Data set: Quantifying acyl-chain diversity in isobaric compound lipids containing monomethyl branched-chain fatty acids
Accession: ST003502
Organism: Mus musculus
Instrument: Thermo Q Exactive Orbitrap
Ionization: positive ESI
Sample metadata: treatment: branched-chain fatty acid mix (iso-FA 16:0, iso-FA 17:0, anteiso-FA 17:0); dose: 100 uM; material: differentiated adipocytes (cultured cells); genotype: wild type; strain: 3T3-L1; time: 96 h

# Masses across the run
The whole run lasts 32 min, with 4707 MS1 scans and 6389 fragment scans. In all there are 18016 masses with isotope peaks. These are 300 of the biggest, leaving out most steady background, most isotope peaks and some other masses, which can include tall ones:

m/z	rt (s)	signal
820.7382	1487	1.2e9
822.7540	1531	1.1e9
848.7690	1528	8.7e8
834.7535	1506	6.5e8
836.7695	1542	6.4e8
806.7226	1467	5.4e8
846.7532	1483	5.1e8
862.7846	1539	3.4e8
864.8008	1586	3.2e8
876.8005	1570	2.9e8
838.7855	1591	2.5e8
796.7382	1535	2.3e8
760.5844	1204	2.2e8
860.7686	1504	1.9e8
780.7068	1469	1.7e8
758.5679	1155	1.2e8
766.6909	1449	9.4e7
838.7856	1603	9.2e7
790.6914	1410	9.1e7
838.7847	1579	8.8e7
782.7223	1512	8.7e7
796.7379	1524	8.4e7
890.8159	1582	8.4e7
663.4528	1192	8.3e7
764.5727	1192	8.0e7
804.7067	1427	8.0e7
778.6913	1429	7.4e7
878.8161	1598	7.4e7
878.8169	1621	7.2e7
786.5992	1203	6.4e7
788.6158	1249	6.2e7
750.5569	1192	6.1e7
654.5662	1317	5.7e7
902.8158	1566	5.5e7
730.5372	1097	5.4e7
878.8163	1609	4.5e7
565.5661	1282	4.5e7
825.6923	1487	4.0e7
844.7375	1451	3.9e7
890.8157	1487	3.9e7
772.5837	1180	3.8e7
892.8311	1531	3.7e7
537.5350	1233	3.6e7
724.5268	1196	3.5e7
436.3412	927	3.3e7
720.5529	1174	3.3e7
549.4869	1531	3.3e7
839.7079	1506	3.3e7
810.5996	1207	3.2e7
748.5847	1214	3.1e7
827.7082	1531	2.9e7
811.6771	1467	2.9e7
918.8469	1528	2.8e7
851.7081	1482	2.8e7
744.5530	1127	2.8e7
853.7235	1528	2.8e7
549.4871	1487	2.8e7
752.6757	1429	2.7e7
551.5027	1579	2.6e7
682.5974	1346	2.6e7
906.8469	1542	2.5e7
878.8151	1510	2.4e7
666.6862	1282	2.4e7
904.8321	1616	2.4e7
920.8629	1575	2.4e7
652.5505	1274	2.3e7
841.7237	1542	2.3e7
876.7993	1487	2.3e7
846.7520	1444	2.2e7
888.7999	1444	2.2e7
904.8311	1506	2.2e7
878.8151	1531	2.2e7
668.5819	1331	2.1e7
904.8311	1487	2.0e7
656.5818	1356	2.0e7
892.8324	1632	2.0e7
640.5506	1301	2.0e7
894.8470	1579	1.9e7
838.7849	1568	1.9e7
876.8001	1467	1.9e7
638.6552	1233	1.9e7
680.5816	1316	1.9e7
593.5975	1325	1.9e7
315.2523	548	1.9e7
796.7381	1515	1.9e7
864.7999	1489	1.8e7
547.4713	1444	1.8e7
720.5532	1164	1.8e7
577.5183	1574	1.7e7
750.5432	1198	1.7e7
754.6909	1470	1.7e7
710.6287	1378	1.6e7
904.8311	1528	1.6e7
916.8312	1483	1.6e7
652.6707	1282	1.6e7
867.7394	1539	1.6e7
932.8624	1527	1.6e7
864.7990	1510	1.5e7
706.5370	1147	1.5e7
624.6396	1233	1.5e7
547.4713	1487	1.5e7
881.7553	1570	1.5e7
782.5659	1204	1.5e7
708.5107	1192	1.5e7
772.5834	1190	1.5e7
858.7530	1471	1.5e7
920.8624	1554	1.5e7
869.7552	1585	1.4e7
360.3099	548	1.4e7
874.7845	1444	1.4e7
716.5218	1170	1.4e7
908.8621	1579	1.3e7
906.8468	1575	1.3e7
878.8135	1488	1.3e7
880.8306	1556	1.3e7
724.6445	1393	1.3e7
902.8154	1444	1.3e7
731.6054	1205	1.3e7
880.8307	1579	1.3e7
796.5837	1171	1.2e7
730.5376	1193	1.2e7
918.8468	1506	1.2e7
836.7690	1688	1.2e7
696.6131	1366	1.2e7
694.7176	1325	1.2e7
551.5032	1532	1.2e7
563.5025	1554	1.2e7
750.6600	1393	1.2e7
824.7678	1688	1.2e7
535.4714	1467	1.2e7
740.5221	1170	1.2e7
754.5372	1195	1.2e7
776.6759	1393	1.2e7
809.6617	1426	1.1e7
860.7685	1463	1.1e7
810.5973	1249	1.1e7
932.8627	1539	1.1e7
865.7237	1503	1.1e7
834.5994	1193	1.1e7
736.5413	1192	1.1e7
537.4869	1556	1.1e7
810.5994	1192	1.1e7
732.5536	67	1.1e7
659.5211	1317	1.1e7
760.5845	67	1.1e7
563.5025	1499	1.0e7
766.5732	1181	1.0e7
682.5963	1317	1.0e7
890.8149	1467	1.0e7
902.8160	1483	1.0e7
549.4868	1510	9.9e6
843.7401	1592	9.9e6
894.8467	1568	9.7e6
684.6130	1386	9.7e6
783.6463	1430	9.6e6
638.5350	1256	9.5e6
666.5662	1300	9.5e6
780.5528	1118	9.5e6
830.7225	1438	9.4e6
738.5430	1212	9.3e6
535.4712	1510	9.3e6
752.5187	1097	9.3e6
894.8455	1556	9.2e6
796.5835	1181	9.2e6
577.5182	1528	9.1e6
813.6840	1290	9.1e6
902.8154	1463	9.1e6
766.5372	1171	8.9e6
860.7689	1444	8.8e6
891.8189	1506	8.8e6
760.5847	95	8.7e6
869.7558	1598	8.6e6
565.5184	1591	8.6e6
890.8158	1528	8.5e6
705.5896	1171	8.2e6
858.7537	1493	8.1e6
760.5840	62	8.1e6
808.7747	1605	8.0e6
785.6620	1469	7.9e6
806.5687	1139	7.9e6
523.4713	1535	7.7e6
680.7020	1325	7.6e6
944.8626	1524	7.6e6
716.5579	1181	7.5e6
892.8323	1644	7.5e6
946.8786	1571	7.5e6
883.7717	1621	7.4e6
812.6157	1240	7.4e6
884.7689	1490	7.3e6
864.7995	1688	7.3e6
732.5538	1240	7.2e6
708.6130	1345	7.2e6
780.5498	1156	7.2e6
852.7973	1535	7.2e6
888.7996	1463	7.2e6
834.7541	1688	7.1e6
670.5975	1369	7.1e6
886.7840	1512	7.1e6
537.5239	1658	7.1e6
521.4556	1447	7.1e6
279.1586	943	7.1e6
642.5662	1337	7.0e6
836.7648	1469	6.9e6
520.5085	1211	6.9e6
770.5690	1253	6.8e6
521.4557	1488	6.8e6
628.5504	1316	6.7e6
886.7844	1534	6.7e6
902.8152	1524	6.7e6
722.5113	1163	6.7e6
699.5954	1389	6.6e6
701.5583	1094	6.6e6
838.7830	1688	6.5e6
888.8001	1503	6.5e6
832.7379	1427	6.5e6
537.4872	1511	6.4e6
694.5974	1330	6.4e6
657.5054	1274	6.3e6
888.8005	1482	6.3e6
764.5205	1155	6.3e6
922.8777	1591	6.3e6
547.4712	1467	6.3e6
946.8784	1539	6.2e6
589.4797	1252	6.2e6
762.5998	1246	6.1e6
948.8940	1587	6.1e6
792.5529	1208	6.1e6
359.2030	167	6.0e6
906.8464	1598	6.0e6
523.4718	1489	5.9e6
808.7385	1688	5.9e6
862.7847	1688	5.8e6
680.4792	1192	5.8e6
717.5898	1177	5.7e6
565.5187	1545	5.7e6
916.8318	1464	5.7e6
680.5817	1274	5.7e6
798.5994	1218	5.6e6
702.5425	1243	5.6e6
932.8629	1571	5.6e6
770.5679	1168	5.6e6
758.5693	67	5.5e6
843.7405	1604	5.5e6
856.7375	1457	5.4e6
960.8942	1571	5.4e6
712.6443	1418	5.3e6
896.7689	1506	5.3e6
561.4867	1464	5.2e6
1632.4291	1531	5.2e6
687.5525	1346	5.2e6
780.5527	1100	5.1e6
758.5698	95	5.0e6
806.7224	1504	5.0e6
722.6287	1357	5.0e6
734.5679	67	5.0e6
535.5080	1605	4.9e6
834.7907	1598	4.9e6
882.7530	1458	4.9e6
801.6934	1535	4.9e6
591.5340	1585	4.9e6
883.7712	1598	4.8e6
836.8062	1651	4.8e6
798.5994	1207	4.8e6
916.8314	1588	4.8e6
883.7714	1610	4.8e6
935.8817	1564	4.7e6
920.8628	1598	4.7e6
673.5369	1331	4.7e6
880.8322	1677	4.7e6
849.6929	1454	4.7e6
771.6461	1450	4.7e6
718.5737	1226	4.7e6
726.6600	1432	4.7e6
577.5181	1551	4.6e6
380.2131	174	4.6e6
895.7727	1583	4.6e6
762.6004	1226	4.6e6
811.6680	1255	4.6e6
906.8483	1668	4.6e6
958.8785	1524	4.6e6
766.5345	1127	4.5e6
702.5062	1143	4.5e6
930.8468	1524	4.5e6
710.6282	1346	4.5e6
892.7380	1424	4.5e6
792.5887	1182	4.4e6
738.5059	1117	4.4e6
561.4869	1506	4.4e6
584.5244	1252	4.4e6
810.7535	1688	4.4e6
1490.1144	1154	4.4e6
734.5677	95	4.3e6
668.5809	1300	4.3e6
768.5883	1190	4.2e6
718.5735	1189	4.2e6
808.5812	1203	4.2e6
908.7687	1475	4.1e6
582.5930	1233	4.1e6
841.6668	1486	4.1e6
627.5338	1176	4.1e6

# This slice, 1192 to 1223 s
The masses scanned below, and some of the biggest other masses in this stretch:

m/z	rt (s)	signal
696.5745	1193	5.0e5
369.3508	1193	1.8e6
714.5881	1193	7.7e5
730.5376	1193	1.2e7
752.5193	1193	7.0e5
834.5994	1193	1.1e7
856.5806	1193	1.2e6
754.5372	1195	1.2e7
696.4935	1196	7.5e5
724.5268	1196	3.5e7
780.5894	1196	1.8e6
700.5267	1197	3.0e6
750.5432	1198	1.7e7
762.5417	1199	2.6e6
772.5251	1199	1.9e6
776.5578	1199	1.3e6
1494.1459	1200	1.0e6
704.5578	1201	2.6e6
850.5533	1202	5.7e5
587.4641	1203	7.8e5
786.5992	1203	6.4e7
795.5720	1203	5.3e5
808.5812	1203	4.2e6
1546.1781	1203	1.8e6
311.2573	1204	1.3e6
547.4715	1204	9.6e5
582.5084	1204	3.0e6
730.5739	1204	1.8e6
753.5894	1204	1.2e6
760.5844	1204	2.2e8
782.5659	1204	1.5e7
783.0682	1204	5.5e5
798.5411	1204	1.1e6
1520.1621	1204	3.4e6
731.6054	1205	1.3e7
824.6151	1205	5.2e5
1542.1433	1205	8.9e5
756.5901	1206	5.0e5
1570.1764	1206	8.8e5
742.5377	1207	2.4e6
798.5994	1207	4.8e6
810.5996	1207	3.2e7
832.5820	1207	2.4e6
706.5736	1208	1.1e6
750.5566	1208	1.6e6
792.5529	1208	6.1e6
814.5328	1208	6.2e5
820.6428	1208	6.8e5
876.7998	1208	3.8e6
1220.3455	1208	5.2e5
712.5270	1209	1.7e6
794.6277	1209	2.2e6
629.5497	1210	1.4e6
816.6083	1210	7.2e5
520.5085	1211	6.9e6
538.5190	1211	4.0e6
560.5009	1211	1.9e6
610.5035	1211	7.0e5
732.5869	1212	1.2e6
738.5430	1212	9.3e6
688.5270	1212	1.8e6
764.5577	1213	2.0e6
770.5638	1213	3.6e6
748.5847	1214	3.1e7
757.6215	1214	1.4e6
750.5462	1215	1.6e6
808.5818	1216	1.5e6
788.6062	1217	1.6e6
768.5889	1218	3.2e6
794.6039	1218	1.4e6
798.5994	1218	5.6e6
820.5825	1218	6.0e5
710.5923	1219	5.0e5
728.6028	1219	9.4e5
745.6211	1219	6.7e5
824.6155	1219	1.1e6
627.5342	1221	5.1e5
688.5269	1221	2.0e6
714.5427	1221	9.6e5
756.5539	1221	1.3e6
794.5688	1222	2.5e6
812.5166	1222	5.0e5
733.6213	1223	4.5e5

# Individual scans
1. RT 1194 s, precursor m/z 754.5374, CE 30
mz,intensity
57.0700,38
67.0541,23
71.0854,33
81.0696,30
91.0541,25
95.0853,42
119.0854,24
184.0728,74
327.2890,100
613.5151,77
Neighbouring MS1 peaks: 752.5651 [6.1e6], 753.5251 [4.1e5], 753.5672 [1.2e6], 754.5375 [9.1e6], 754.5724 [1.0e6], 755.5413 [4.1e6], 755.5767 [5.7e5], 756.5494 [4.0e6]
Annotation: The ion is C42H77NO8P+. (p = 1.00).
Fragment ions: 57.0700 = C4H9+; 67.0541 = C5H7+; 71.0854 = C5H11+; 81.0696 = C6H9+; 91.0541 = C7H7+; 95.0853 = C7H11+; 119.0854 = C9H11+; 184.0728 = C5H15NO4P+; 327.2890 = C20H39O3+

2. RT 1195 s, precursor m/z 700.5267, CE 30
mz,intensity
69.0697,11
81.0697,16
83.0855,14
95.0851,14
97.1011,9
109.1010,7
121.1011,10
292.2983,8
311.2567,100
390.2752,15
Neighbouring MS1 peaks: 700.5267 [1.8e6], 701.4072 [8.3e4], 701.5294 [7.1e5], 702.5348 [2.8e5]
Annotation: [M+H]+ of PE O-34:3, C39H74NO7P. (p = 0.93).
Fragment ions: 69.0697 = C5H9+; 81.0697 = C6H9+; 83.0855 = C6H11+; 95.0851 = C7H11+; 97.1011 = C7H13+; 109.1010 = C8H13+; 121.1011 = C9H13+; 292.2983 = C20H38N+; 311.2567 = C19H35O3+; 390.2752 = C20H41NO4P+

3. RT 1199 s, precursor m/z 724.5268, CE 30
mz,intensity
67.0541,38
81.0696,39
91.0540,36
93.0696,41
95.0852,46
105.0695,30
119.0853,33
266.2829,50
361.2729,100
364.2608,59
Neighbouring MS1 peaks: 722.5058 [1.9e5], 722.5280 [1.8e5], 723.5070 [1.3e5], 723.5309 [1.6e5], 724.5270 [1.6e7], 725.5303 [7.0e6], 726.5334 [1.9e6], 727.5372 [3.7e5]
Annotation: The ion is C41H75NO7P+. (p = 1.00).
Fragment ions: 67.0541 = C5H7+; 81.0696 = C6H9+; 91.0540 = C7H7+; 93.0696 = C7H9+; 95.0852 = C7H11+; 105.0695 = C8H9+; 119.0853 = C9H11+; 266.2829 = C18H36N+; 361.2729 = C23H37O3+; 364.2608 = C18H39NO4P+

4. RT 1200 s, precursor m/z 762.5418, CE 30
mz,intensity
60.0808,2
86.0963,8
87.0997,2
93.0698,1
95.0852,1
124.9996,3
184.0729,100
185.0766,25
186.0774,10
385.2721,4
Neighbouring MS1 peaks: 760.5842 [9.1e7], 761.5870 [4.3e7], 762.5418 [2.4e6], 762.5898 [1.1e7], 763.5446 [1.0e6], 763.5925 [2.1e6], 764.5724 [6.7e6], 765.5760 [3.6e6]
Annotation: Ion formula probably C44H77NO7P+. (p = 0.78) The spectrum may be mixed.
Fragment ions: 86.0963 = C5H12N+; 184.0729 = C5H15NO4P+

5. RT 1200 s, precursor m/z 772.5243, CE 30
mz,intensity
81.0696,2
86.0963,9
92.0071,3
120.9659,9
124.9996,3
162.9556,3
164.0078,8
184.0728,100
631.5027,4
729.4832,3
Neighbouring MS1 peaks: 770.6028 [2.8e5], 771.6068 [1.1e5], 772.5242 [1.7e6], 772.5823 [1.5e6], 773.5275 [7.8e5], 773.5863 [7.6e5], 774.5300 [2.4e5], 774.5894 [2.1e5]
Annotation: Ion formula probably C43H76NNaO7P+. A better scan would help confirm this. (p = 0.75).
Fragment ions: 86.0963 = C5H12N+; 164.0078 = C2H8NNaO4P+

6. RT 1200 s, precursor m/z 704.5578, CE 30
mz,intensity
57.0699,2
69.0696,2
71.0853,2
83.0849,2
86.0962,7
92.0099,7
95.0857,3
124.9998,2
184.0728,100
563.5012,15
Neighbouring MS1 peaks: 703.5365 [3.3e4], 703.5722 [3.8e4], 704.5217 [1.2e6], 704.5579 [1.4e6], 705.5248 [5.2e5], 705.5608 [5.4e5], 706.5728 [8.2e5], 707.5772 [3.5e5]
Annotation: Level 3: PC O-31:1 | C39H78NO7P | [M+H]+.
Fragment ions: 86.0962 = C5H12N+; 184.0728 = C5H15NO4P+; 563.5012 = C36H67O4+

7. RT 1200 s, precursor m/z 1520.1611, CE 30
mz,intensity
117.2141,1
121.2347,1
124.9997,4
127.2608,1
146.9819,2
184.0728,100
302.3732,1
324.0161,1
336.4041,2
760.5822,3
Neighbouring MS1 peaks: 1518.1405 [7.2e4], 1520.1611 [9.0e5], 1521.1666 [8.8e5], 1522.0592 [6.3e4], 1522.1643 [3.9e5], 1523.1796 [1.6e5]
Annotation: Probably PC 34:1, C42H82NO8P, as [2M+H]+. This ion alone may not settle the call. (p = 0.87).
Fragment ions: 184.0728 = C5H15NO4P+

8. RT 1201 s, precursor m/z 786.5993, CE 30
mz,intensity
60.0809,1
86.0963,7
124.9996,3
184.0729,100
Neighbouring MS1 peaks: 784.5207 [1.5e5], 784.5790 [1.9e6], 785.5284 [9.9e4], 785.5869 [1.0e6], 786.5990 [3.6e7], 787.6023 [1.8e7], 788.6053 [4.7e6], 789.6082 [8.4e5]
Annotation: The ion is C44H85NO8P+. (p = 1.00).
Fragment ions: 86.0963 = C5H12N+; 184.0729 = C5H15NO4P+

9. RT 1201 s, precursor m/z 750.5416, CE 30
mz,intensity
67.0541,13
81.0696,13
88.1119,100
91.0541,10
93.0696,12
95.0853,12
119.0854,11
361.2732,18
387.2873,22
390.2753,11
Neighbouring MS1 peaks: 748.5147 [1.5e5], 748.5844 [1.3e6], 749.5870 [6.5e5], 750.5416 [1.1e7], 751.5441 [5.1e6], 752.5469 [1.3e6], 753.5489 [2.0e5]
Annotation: The ion is C43H77NO7P+. (p = 0.91).
Fragment ions: 67.0541 = C5H7+; 81.0696 = C6H9+; 88.1119 = C5H14N+; 91.0541 = C7H7+; 93.0696 = C7H9+; 95.0853 = C7H11+; 119.0854 = C9H11+; 361.2732 = C23H37O3+; 387.2873 = C25H39O3+; 390.2753 = C20H41NO4P+

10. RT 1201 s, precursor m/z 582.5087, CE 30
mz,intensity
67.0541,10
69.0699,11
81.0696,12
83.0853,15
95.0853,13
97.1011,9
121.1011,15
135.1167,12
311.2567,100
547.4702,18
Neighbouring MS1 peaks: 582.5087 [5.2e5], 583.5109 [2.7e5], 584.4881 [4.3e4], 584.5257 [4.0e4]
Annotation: Fragments are those of a diacylglycerol. Mass fits DG 16:1_16:1, C35H64O5, as [M+NH4]+. Chain lengths come from the fragments; sn-positions and double-bond positions are open.
Fragment ions: 67.0541 = C5H7+; 69.0699 = C5H9+; 81.0696 = C6H9+; 83.0853 = C6H11+; 95.0853 = C7H11+; 97.1011 = C7H13+; 121.1011 = C9H13+; 135.1167 = C10H15+; 311.2567 = C19H35O3+; 547.4702 = C35H63O4+ loss of H2O + NH3

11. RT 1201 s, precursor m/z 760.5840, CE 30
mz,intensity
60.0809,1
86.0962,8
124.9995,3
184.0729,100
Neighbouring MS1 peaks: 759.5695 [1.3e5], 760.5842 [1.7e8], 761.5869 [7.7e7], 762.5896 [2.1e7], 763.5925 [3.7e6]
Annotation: Comes out with scan 7, and the two masses fit one molecule, C42H82NO8P, as [2M+H]+ there and [M+H]+ here. So this ion is probably C42H83NO8P+.
Fragment ions: 86.0962 = C5H12N+; 184.0729 = C5H15NO4P+

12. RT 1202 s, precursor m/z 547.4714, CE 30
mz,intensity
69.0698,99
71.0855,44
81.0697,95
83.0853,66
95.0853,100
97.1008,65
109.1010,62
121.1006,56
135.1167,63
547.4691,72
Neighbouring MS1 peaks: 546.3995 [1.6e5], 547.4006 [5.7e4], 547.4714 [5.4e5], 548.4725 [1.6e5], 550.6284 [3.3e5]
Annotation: The ion is C35H63O4+. (p = 0.99).
Fragment ions: 69.0698 = C5H9+; 71.0855 = C5H11+; 81.0697 = C6H9+; 83.0853 = C6H11+; 95.0853 = C7H11+; 97.1008 = C7H13+; 109.1010 = C8H13+; 121.1006 = C9H13+; 135.1167 = C10H15+; 547.4691 = C35H63O4+ precursor

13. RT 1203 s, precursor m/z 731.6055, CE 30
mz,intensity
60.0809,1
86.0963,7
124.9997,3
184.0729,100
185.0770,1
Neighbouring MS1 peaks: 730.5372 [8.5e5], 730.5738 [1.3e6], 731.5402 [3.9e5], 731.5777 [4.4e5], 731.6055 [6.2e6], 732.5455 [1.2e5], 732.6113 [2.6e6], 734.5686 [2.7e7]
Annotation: Lipid: SM 36:1;O2 (C41H83N2O6P, [M+H]+).
Fragment ions: 86.0963 = C5H12N+; 184.0729 = C5H15NO4P+

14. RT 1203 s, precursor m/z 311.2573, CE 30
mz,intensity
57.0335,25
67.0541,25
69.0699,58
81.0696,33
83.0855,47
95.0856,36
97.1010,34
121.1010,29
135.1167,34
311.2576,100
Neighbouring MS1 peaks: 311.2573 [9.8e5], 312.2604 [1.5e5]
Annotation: Elutes with scan 10, which has this ion among its fragments, so it may be a piece formed before the scan. From this scan alone: The ion is C19H35O3+. May be an in-source fragment. (p = 1.00).
Fragment ions: 57.0335 = C3H5O+; 67.0541 = C5H7+; 69.0699 = C5H9+; 81.0696 = C6H9+; 83.0855 = C6H11+; 95.0856 = C7H11+; 97.1010 = C7H13+; 121.1010 = C9H13+; 135.1167 = C10H15+; 311.2576 = C19H35O3+ precursor

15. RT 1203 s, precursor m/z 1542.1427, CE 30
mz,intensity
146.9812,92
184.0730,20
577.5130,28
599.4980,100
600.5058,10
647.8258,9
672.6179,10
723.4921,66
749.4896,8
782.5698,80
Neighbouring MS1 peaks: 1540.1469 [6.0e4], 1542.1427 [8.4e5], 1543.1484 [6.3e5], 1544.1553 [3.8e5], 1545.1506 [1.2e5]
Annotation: Appears at about the same time as scan 7, and together they fit one molecule, C42H82NO8P, as [2M+H]+ there and [2M+Na]+ here. That would make the ion C84H164N2NaO16P2+.

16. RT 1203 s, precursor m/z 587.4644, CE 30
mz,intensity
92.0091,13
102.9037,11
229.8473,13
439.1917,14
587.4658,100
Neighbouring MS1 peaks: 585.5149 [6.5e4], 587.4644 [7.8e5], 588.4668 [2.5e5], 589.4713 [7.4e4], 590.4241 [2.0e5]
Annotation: Elutes with scan 10, and together they fit one molecule, C35H64O5, as [M+NH4]+ there and [M+Na]+ here. The ion is then C35H64NaO5+.

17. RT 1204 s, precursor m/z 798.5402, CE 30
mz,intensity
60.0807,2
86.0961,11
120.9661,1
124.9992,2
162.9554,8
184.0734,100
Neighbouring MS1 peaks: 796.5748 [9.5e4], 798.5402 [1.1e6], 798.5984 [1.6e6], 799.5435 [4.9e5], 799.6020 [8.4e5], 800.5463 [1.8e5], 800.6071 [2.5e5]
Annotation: Appears at about the same time as scan 7, and the two masses fit one molecule, C42H82NO8P, as [2M+H]+ there and [M+K]+ here. Probably PC 34:1, C42H82NO8P, as [M+K]+. This ion alone may not settle the call. (p = 0.82) The spectrum may be mixed.
Fragment ions: 86.0961 = C5H12N+; 162.9554 = C2H5KO4P+

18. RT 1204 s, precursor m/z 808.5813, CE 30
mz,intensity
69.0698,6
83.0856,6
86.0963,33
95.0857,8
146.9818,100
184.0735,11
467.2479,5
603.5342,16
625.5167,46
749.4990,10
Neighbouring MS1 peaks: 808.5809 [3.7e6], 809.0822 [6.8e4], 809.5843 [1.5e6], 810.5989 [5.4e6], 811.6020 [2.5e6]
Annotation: Likely formula C44H84NO8P ([M+Na]+, ion C44H84NNaO8P+). (p = 0.72).
Fragment ions: 69.0698 = C5H9+; 83.0856 = C6H11+; 86.0963 = C5H12N+; 95.0857 = C7H11+; 146.9818 = C2H5NaO4P+; 603.5342 = C39H71O4+

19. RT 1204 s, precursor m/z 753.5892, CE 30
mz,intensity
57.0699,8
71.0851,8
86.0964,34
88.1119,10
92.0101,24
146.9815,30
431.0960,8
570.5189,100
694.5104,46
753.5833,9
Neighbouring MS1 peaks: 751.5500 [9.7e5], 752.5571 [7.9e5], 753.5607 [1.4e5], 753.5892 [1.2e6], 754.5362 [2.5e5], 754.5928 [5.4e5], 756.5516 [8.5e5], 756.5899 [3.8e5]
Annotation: Comes out with scan 13, and the two masses fit one molecule, C41H83N2O6P, as [M+H]+ there and [M+Na]+ here. So this ion is probably C41H83N2NaO6P+.

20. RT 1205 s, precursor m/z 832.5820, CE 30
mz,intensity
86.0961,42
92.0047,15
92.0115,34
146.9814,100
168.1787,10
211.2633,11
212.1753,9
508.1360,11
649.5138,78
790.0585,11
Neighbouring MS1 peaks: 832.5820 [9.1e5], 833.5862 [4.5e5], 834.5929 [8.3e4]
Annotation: Probably PC 38:4, C46H84NO8P, as [M+Na]+. This ion alone may not settle the call. (p = 0.88).
Fragment ions: 86.0961 = C5H12N+; 146.9814 = C2H5NaO4P+

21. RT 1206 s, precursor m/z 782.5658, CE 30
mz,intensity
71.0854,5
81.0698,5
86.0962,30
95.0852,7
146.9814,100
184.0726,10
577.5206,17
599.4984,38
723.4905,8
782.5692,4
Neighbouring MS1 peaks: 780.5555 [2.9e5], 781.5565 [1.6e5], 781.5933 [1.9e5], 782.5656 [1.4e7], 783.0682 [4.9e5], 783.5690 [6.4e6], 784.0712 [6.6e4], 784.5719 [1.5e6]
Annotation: [M+Na]+ of PC 34:1, C42H82NO8P. (p = 0.93).
Fragment ions: 71.0854 = C5H11+; 81.0698 = C6H9+; 86.0962 = C5H12N+; 95.0852 = C7H11+; 146.9814 = C2H5NaO4P+; 577.5206 = C40H67NO+•; 599.4984 = C37H68NaO4+; 723.4905 = C39H73NaO8P+ loss of C3H9N; 782.5692 = C42H82NNaO8P+ precursor

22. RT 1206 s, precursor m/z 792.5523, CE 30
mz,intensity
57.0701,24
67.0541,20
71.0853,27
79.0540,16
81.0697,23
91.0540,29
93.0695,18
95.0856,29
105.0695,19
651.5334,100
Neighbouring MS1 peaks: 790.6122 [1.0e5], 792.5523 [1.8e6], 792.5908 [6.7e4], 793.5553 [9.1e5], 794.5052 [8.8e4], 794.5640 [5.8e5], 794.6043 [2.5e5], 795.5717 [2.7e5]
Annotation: The ion is C45H79NO8P+. (p = 0.99).
Fragment ions: 57.0701 = C4H9+; 67.0541 = C5H7+; 71.0853 = C5H11+; 79.0540 = C6H7+; 81.0697 = C6H9+; 91.0540 = C7H7+; 93.0695 = C7H9+; 95.0856 = C7H11+; 105.0695 = C8H9+; 651.5334 = C43H71O4+

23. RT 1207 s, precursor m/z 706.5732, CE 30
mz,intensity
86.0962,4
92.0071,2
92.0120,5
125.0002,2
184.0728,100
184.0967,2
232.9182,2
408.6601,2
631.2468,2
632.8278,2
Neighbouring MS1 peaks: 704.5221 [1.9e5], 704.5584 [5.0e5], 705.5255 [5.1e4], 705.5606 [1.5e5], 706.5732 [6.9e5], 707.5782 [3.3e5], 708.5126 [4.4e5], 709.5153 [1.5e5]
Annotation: Lipid: PC O-31:0 (C39H80NO7P, [M+H]+). Only the total of carbons and double bonds is known.
Fragment ions: 86.0962 = C5H12N+; 184.0728 = C5H15NO4P+

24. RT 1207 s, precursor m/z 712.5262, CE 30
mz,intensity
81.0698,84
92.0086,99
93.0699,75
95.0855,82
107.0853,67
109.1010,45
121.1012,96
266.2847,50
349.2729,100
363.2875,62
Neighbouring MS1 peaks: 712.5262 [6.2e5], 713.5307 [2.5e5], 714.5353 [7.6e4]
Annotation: The ion is C40H75NO7P+. A better scan would help confirm this. (p = 0.93).
Fragment ions: 81.0698 = C6H9+; 93.0699 = C7H9+; 95.0855 = C7H11+; 107.0853 = C8H11+; 109.1010 = C8H13+; 121.1012 = C9H13+; 349.2729 = C22H37O3+; 363.2875 = C23H39O3+

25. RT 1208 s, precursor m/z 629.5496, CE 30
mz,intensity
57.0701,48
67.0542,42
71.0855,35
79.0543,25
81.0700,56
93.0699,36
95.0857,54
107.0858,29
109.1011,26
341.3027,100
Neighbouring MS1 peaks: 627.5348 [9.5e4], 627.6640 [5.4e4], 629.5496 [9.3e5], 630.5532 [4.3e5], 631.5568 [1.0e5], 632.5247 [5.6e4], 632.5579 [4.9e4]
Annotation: Ion formula probably C41H73O4+. (p = 0.74).
Fragment ions: 57.0701 = C4H9+; 67.0542 = C5H7+; 71.0855 = C5H11+; 79.0543 = C6H7+; 81.0700 = C6H9+; 93.0699 = C7H9+; 95.0857 = C7H11+; 107.0858 = C8H11+; 109.1011 = C8H13+

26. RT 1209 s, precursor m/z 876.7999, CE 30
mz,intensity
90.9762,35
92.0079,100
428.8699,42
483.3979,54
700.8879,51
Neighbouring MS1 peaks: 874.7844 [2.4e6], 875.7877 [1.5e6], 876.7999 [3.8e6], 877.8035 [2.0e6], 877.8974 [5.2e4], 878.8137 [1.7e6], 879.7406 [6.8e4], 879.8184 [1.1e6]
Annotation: Ion formula probably C55H106NO6+. Much of the strong signal is not assigned to this ion.

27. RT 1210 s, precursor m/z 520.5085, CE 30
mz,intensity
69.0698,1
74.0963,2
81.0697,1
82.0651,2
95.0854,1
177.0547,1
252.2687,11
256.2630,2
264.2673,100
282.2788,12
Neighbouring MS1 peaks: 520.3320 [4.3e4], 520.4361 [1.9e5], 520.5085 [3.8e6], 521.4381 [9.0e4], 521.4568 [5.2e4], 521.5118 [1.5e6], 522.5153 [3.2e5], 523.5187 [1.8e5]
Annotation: Fragments are those of a ceramide. Mass fits Cer 18:1;O2/16:0, C34H67NO3, as [M+H-H2O]+.
Fragment ions: 252.2687 = C17H34N+; 264.2673 = C18H34N+; 282.2788 = C18H36NO+

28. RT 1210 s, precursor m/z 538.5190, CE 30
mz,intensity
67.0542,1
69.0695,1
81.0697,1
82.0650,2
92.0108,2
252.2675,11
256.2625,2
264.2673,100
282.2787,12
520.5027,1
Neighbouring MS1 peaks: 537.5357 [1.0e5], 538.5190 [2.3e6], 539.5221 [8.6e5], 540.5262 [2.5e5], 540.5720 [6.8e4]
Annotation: The fragments point to ceramide: Cer 18:1;O2/16:0, C34H67NO3, [M+H]+. Double-bond positions are not determined.
Fragment ions: 252.2675 = C17H34N+; 264.2673 = C18H34N+; 282.2787 = C18H36NO+

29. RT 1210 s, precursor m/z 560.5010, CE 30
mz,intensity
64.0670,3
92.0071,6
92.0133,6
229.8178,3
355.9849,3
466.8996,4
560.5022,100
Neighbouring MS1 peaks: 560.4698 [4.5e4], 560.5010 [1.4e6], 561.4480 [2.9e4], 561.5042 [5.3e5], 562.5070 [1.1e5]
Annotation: Appears at about the same time as scan 28, and together they fit one molecule, C34H67NO3, as [M+H]+ there and [M+Na]+ here. That would make the ion C34H67NNaO3+.

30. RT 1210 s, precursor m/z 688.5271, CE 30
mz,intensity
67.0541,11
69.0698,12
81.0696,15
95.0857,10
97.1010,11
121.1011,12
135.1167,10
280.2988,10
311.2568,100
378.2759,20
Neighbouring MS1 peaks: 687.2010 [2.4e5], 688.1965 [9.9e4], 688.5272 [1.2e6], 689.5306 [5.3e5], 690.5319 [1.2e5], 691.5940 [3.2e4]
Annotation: The ion is C38H75NO7P+. (p = 0.99).
Fragment ions: 67.0541 = C5H7+; 69.0698 = C5H9+; 81.0696 = C6H9+; 95.0857 = C7H11+; 97.1010 = C7H13+; 121.1011 = C9H13+; 135.1167 = C10H15+; 280.2988 = C19H38N+; 311.2568 = C19H35O3+; 378.2759 = C19H41NO4P+

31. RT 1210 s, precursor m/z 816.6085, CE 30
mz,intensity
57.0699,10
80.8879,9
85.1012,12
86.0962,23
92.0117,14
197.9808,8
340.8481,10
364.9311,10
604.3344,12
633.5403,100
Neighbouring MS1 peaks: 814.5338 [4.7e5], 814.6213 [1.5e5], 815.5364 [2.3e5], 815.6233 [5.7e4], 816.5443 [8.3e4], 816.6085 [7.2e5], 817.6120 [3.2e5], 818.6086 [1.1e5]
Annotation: Low-mass fragments fit 86.0962 C5H12N+, 85.1012 C6H13+, 57.0699 C4H9+. Possible markers: 86.0962 (leucine or isoleucine immonium). Formula: undetermined. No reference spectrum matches.

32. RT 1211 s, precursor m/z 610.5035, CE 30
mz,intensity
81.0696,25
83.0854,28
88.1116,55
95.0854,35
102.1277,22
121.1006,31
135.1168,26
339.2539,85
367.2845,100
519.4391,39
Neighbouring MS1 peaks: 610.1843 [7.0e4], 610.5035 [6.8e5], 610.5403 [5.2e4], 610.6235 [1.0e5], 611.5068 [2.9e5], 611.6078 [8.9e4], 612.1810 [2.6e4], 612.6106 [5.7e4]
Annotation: The ion is C36H68NO6+. (p = 0.98). Likely class: Glycerolipids.
Fragment ions: 81.0696 = C6H9+; 83.0854 = C6H11+; 95.0854 = C7H11+; 121.1006 = C9H13+; 135.1168 = C10H15+; 367.2845 = C22H39O4+; 519.4391 = C33H59O4+ loss of C3H9NO2

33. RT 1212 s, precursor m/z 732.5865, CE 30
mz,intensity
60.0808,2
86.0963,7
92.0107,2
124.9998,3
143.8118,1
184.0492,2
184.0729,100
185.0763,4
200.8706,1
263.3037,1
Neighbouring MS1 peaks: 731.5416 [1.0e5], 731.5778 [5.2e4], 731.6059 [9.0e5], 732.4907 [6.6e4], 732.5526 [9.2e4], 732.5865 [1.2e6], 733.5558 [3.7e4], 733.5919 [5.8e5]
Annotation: Lipid: PC O-33:1 (C41H82NO7P, [M+H]+).
Fragment ions: 86.0963 = C5H12N+; 184.0729 = C5H15NO4P+

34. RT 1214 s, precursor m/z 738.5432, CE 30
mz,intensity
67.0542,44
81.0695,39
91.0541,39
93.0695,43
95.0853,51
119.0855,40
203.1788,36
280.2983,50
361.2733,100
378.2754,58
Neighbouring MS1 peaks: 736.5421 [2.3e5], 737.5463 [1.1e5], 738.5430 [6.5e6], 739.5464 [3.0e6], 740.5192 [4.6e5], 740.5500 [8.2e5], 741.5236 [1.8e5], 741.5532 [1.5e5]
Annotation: The ion is C42H77NO7P+. (p = 1.00).
Fragment ions: 67.0542 = C5H7+; 81.0695 = C6H9+; 91.0541 = C7H7+; 93.0695 = C7H9+; 95.0853 = C7H11+; 119.0855 = C9H11+; 203.1788 = C15H23+; 280.2983 = C19H38N+; 361.2733 = C23H37O3+; 378.2754 = C19H41NO4P+

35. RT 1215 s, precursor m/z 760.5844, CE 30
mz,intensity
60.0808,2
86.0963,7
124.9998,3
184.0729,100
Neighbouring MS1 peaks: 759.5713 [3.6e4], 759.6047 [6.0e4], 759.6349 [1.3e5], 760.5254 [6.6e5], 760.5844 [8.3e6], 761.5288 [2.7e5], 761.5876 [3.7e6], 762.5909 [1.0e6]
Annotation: This mass peaks at the same time as that of scan 7, and together they fit one molecule, C42H82NO8P, as [2M+H]+ there and [M+H]+ here. That would make the ion C42H83NO8P+.
Fragment ions: 86.0963 = C5H12N+; 184.0729 = C5H15NO4P+

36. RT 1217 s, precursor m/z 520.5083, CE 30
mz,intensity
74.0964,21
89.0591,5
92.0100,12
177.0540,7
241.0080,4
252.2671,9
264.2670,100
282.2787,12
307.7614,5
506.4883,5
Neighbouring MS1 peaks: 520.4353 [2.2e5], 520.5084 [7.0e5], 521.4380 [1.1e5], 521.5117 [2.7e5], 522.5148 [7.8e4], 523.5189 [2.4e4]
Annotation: The fragments point to ceramide: Cer 18:1;O2/16:0, C34H67NO3, [M+H-H2O]+. Double-bond positions are not determined.
Fragment ions: 74.0964 = C4H12N+; 252.2671 = C17H34N+; 264.2670 = C18H34N+; 282.2787 = C18H36NO+

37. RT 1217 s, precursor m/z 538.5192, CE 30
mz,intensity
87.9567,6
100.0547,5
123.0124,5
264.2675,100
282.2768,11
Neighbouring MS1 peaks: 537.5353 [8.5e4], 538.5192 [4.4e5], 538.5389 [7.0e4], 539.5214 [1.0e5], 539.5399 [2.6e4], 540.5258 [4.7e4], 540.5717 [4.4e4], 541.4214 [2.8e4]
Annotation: Cer 18:1;O2/16:0, C34H67NO3, [M+H]+; ceramide by its class-specific fragments.
Fragment ions: 264.2675 = C18H34N+

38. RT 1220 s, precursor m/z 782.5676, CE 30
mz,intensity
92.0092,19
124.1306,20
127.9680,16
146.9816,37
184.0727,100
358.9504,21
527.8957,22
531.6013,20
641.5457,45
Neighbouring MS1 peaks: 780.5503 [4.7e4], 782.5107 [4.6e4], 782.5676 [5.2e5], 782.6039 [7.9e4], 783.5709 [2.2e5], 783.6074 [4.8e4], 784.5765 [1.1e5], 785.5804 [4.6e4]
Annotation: The ion is C42H82NNaO8P+. This ion alone may not settle the call. (p = 0.95).
Fragment ions: 146.9816 = C2H5NaO4P+; 641.5457 = C40H74NaO4+

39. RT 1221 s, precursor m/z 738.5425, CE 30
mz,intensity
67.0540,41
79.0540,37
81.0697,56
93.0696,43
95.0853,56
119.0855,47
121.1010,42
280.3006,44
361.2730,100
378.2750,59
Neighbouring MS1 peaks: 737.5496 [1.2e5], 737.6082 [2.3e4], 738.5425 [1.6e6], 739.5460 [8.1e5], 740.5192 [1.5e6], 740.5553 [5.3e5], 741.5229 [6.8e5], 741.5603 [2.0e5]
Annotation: The ion is C42H77NO7P+. (p = 0.99).
Fragment ions: 67.0540 = C5H7+; 79.0540 = C6H7+; 81.0697 = C6H9+; 93.0696 = C7H9+; 95.0853 = C7H11+; 119.0855 = C9H11+; 121.1010 = C9H13+; 361.2730 = C23H37O3+; 378.2750 = C19H41NO4P+

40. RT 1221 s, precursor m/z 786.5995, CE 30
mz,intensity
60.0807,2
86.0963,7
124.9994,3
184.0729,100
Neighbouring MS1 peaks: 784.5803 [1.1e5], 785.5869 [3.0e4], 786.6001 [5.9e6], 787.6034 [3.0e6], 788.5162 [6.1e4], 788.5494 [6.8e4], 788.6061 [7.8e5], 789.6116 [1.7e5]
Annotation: This mass peaks at the same time as that of scan 18, and together they fit one molecule, C44H84NO8P, as [M+Na]+ there and [M+H]+ here. So this ion is probably C44H85NO8P+.
Fragment ions: 86.0963 = C5H12N+; 184.0729 = C5H15NO4P+

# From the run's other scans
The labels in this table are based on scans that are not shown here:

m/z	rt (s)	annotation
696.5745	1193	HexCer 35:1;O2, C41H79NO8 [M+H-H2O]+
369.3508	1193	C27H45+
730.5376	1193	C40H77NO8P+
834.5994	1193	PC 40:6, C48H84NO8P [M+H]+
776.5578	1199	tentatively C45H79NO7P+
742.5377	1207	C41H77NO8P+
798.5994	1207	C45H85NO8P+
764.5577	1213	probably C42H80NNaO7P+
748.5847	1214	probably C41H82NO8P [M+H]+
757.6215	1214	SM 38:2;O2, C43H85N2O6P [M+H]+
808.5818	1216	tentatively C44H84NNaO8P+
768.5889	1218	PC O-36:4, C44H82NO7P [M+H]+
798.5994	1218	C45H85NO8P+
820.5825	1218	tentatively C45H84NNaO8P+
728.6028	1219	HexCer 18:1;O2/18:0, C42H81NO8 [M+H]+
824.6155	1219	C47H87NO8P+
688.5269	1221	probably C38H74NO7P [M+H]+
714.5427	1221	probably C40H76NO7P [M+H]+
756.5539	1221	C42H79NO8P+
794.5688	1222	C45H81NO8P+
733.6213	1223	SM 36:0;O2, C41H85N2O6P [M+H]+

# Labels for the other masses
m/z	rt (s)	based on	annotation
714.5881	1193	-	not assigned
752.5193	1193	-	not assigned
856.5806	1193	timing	probably [M+Na]+ of the molecule that gives 834.5994 (PC 40:6)
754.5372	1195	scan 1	C42H77NO8P+
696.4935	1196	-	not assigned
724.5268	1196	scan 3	C41H75NO7P+
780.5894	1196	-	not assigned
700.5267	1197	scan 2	PE O-34:3, C39H74NO7P [M+H]+
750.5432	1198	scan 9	C43H77NO7P+
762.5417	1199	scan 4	tentatively C44H77NO7P+ (the spectrum may be mixed)
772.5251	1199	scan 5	tentatively C43H76NNaO7P+
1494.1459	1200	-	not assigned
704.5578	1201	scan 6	PC O-31:1, C39H78NO7P [M+H]+
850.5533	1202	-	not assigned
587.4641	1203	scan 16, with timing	probably [M+Na]+ of the molecule that gives 582.5084 (DG 16:1_16:1)
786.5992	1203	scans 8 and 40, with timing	probably [M+H]+ of the molecule that gives 808.5812 (C44H84NO8P)
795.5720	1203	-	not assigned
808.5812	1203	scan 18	probably C44H84NO8P [M+Na]+
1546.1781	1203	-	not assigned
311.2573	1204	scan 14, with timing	C19H35O3+, probably an in-source fragment of the molecule that gives 582.5084 (DG 16:1_16:1)
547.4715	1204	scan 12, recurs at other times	C35H63O4+ (perhaps background, or a peak's tail)
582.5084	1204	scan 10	DG 16:1_16:1, C35H64O5 [M+NH4]+
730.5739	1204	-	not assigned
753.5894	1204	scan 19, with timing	probably [M+Na]+ of the molecule that gives 731.6054 (SM 36:1;O2)
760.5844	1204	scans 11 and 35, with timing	probably [M+H]+ of the molecule that gives 782.5659 (PC 34:1)
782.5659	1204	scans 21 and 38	PC 34:1, C42H82NO8P [M+Na]+
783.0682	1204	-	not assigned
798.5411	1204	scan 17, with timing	probably [M+K]+ of the molecule that gives 782.5659 (PC 34:1)
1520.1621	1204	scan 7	likely PC 34:1, C42H82NO8P [2M+H]+
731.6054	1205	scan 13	SM 36:1;O2, C41H83N2O6P [M+H]+
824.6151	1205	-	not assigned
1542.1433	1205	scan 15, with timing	probably [2M+Na]+ of the molecule that gives 782.5659 (PC 34:1)
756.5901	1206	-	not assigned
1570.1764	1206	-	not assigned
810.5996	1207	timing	probably [M+H]+ of the molecule that gives 832.5820 (likely PC 38:4)
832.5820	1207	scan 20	likely PC 38:4, C46H84NO8P [M+Na]+
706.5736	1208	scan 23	PC O-31:0, C39H80NO7P [M+H]+
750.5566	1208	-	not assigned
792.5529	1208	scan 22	C45H79NO8P+
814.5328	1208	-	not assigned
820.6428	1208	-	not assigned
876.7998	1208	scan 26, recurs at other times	tentatively C55H106NO6+ (the spectrum may be mixed) (perhaps background, or a peak's tail)
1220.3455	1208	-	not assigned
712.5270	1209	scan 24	probably C40H75NO7P+
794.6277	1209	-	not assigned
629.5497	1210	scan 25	tentatively C41H73O4+
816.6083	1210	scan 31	not assigned
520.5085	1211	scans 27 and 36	Cer 18:1;O2/16:0, C34H67NO3 [M+H-H2O]+
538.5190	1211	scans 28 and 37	Cer 18:1;O2/16:0, C34H67NO3 [M+H]+
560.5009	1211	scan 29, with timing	probably [M+Na]+ of the molecule that gives 538.5190 (Cer 18:1;O2/16:0)
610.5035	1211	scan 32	C36H68NO6+
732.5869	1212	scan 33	PC O-33:1, C41H82NO7P [M+H]+
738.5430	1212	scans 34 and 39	C42H77NO7P+
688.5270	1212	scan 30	C38H75NO7P+
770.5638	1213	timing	probably [M+Na]+ of the molecule that gives 748.5847 (C41H82NO8P)
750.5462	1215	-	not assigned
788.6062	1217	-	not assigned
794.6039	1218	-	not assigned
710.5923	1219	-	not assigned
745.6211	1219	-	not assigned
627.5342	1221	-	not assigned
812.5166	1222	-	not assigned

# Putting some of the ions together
- At 1193 s, 2 masses probably come from one molecule, PC 40:6 (C48H84NO8P): 834.5994 [M+H]+ and 856.5806 [M+Na]+.
- At 1203 s, 2 masses probably come from one molecule, C44H84NO8P: 808.5812 [M+Na]+ and 786.5992 [M+H]+.
- At 1204 s, 4 masses probably come from one molecule, PC 34:1 (C42H82NO8P): 782.5659 [M+Na]+, 760.5844 [M+H]+, 798.5411 [M+K]+ and 1542.1433 [2M+Na]+.
- At 1204 s, 3 masses probably come from one molecule, DG 16:1_16:1 (C35H64O5): 582.5084 [M+NH4]+, 587.4641 [M+Na]+ and 311.2573 fragment.
- At 1205 s, 2 masses probably come from one molecule, SM 36:1;O2 (C41H83N2O6P): 731.6054 [M+H]+ and 753.5894 [M+Na]+.
- At 1207 s, 2 masses probably come from one molecule, likely PC 38:4 (C46H84NO8P): 832.5820 [M+Na]+ and 810.5996 [M+H]+.
- At 1211 s, 2 masses probably come from one molecule, Cer 18:1;O2/16:0 (C34H67NO3): 538.5190 [M+H]+ and 560.5009 [M+Na]+.
- At 1214 s, 2 masses probably come from one molecule, C41H82NO8P: 748.5847 [M+H]+ and 770.5638 [M+Na]+.